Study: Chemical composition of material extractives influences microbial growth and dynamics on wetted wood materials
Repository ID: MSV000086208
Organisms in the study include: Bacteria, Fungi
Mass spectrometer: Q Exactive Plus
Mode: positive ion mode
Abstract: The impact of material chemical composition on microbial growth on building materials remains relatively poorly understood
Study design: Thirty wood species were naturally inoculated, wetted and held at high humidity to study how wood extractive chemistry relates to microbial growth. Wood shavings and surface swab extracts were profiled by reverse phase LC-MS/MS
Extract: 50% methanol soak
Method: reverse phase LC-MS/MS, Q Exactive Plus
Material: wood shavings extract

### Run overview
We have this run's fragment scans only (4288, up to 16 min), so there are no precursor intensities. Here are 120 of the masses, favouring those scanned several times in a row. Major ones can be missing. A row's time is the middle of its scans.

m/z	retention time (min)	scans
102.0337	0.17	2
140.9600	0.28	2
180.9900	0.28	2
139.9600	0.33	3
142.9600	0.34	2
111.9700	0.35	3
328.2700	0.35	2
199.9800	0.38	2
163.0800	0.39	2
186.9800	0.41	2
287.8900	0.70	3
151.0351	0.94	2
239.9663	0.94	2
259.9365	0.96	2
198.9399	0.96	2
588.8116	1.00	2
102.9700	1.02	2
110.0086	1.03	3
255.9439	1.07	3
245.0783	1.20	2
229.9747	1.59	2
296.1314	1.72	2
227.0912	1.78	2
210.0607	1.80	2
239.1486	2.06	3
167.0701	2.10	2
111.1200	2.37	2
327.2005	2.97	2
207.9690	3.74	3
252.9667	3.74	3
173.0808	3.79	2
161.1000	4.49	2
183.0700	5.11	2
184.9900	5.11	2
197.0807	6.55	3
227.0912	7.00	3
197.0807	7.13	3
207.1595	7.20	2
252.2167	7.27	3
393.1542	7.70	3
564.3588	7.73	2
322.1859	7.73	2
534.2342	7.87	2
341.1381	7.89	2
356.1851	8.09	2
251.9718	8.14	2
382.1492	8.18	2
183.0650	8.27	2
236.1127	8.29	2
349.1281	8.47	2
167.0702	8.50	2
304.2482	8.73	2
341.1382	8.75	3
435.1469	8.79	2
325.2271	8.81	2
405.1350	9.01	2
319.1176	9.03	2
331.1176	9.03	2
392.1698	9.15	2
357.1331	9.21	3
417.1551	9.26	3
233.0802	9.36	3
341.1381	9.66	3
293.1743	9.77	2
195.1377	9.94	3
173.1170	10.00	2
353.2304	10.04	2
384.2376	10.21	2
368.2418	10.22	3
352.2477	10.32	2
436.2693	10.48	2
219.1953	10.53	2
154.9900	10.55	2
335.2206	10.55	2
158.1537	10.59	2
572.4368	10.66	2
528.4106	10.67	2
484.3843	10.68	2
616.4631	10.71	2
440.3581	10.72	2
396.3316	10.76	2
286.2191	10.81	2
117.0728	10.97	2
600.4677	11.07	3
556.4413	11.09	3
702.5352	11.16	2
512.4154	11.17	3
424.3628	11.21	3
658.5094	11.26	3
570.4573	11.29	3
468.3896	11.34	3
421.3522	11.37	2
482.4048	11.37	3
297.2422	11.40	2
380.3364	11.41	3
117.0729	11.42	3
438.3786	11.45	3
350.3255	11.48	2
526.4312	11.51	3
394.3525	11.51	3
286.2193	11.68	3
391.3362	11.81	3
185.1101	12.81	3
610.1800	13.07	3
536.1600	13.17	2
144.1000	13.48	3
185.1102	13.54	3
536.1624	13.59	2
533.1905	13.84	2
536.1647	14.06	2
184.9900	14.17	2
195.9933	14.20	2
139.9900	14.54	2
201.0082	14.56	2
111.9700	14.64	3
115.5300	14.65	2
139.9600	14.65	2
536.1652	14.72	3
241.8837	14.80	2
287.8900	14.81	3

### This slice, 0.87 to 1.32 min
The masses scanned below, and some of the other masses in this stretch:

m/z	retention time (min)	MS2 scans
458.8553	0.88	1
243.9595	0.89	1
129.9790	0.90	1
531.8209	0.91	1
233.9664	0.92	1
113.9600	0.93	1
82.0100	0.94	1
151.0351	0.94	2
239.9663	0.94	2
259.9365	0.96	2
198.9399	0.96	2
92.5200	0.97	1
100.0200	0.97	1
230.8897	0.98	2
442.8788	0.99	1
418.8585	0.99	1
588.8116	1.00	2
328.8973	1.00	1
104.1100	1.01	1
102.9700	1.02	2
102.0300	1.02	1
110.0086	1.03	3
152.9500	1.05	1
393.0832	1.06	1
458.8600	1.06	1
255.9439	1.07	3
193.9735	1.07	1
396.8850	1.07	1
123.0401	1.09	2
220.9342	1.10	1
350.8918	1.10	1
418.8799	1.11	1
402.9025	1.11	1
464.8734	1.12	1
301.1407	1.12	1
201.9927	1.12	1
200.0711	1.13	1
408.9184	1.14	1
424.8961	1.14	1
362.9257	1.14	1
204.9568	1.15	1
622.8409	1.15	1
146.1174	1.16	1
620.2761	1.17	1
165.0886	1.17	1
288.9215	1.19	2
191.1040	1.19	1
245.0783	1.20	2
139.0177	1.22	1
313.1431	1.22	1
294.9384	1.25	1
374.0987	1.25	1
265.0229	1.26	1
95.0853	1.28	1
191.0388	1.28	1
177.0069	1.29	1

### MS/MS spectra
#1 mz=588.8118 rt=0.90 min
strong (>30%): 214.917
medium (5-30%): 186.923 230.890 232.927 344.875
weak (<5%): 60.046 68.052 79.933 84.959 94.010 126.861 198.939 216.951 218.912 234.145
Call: Likely inorganic or metal-containing ion. Estimated probability 0.80.

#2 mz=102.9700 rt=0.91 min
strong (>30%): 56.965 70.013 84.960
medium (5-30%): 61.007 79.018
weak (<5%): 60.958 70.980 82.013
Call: Neutral losses: H2O to 84.960, CH2O2 to 56.965. Formula: undetermined. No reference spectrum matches.

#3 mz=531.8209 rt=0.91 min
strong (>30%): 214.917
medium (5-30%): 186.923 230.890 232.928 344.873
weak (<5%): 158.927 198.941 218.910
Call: Likely inorganic or metal-containing ion. Estimated probability 0.80.

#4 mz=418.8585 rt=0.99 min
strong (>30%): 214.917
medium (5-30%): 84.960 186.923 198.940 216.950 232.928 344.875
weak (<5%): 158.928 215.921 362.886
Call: Likely inorganic or metal-containing ion. Estimated probability 0.65.

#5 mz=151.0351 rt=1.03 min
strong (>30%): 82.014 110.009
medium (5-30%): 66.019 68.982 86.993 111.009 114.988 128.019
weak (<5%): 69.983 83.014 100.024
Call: Formula candidates: C3H7N2O5+ 0.33. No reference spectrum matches.

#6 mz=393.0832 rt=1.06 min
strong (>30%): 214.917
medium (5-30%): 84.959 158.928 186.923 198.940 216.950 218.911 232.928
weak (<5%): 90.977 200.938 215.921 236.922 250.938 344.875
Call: Likely inorganic or metal-containing ion. Estimated probability 0.80.

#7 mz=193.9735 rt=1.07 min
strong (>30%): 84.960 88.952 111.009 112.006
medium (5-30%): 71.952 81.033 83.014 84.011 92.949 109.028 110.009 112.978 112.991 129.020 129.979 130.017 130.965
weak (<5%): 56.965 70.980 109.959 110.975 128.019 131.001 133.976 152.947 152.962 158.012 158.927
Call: Likely calcium adduct ion: CaC4H5NO4Na+. Estimated probability 0.58.

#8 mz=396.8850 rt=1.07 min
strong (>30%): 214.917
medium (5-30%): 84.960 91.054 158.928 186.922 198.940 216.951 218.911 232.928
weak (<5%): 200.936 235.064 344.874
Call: Likely inorganic or metal-containing ion. Estimated probability 0.80.

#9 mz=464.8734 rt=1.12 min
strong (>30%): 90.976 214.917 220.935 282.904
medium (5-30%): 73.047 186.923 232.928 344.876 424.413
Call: Likely inorganic or metal-containing ion. Estimated probability 0.80.

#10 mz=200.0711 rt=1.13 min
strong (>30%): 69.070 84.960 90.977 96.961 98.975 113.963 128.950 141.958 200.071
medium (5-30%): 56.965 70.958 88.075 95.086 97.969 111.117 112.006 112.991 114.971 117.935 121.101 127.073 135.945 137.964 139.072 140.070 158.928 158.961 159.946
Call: Low-mass fragments fit 121.101 C9H13+. Formula: undetermined. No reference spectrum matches.

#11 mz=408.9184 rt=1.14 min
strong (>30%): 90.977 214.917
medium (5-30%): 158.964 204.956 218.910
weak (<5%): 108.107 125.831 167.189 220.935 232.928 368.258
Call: Likely inorganic or metal-containing ion. Estimated probability 0.80.

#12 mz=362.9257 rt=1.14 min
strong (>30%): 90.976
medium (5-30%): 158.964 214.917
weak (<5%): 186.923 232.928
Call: Likely salt cluster ion. Estimated probability 0.94.

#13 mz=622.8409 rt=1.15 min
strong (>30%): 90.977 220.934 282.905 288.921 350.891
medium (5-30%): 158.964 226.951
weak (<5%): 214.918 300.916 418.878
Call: Likely inorganic or metal-containing ion. Estimated probability 0.80.

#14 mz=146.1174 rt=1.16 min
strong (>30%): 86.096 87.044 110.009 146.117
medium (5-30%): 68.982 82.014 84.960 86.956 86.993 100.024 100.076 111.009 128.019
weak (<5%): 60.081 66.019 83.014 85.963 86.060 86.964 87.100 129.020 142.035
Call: Neutral losses: C2H6O to 100.076, C3H9N to 87.044, C2H4O2 to 86.096. Fragment formulas: 100.076 C5H10NO+, 87.044 C4H7O2+, 86.096 C5H12N+. Ion formula C7H16NO2+; adduct and structure open.

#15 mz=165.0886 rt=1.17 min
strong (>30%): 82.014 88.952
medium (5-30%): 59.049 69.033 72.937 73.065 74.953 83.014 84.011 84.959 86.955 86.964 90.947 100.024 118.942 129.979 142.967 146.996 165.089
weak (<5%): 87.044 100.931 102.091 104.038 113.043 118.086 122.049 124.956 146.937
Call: Ion formula probably C8H14NaO2+. This ion alone may not settle the call. Some main peaks are unassigned, so the spectrum may be mixed.

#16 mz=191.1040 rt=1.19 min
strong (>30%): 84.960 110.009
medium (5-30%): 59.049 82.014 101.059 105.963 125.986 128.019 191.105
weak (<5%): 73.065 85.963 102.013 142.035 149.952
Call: Ion formula probably C10H16NaO2+. This ion alone may not settle the call. Some main peaks are unassigned, so the spectrum may be mixed.

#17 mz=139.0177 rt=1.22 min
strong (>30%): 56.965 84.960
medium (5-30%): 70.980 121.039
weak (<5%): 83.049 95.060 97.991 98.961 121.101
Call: Likely inorganic or metal-containing ion. Estimated probability 0.80.

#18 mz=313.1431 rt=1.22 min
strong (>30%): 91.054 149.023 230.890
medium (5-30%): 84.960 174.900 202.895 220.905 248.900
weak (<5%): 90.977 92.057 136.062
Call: [M+H]+ of C19H20O4: Benzyl butyl phthalate, CCCCOC(=O)c1ccccc1C(=O)OCc1ccccc1, or an isomer much like it. Estimated probability 0.97. Class: Benzene and substituted derivatives.
Possible structures for C19H20O4 [M+H]+ (probability):
- Benzyl butyl phthalate, CCCCOC(=O)c1ccccc1C(=O)OCc1ccccc1 (47%)
- something else (53%)

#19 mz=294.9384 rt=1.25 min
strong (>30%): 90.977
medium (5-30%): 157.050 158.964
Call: Likely salt cluster ion. Estimated probability 0.65.

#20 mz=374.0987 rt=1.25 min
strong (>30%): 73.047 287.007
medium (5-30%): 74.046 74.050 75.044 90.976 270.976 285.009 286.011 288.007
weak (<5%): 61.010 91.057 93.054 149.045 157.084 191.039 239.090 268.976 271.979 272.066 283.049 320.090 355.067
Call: Likely metal adduct ion. Estimated probability 0.53.

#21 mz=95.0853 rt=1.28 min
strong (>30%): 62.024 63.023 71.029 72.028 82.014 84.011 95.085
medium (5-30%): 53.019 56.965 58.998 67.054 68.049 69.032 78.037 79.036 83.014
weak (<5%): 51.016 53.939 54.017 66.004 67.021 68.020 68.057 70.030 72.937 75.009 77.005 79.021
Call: Neutral losses: C2H4 to 67.054. Ion formula probably C7H11+. The call may need more than this one scan. Some main peaks are unassigned, so the spectrum may be mixed.

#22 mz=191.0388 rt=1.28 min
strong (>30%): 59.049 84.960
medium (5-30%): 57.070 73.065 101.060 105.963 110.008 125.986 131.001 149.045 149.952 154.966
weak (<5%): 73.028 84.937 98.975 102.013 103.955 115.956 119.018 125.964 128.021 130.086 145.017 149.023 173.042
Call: Low-mass fragments fit 101.060 C5H9O2+, 73.065 C4H9O+, 59.049 C3H7O+, 57.070 C4H9+. Formula: undetermined. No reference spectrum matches.

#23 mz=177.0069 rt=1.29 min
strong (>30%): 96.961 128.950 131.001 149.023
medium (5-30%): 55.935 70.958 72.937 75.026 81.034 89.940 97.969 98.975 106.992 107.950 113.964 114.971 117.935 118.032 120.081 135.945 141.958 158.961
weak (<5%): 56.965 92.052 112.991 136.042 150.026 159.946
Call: Neutral losses: CH2O2 to 131.001. Formula: undetermined. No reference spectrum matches.

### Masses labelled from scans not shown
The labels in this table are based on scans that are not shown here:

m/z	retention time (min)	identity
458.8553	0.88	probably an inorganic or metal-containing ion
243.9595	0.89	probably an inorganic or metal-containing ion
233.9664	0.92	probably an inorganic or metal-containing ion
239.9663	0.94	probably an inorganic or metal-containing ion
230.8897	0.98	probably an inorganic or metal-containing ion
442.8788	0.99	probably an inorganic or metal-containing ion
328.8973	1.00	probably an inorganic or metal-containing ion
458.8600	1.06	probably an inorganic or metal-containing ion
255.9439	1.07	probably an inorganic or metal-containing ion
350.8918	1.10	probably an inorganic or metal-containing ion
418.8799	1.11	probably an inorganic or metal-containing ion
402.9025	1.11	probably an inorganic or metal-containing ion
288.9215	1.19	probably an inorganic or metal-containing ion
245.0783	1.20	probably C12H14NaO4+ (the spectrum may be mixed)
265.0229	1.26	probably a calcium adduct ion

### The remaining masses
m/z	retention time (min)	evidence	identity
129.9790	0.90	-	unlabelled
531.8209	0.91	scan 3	probably an inorganic or metal-containing ion
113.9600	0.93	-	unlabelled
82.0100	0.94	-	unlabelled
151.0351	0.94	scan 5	unlabelled
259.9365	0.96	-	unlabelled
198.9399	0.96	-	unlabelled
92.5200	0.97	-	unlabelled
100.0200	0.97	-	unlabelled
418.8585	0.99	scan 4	probably an inorganic or metal-containing ion
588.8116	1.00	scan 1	probably an inorganic or metal-containing ion
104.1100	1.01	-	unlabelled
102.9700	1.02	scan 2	unlabelled
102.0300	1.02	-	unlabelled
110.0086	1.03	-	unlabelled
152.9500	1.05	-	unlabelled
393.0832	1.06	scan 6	probably an inorganic or metal-containing ion
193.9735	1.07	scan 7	probably a calcium adduct ion
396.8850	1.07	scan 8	probably an inorganic or metal-containing ion
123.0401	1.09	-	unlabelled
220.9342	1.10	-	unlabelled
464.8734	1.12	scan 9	probably an inorganic or metal-containing ion
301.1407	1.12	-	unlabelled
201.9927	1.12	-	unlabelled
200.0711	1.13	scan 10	unlabelled
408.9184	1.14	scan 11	probably an inorganic or metal-containing ion
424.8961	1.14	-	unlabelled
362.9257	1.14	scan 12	probably a salt cluster ion
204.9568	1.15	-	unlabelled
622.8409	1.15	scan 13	probably an inorganic or metal-containing ion
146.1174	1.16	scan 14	probably C7H16NO2+
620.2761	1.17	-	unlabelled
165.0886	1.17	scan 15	tentatively C8H14NaO2+ (the spectrum may be mixed)
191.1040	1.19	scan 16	tentatively C10H16NaO2+ (the spectrum may be mixed)
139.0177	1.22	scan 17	probably an inorganic or metal-containing ion
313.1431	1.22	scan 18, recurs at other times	Benzyl butyl phthalate or an isomer, C19H20O4 [M+H]+, usually a lab contaminant (perhaps background, or a peak's tail)
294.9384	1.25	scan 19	probably a salt cluster ion
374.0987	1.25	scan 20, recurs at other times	probably a metal adduct ion (perhaps background, or a peak's tail)
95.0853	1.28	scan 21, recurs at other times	tentatively C7H11+ (the spectrum may be mixed) (perhaps background, or a peak's tail)
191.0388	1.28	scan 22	unlabelled
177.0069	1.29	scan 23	unlabelled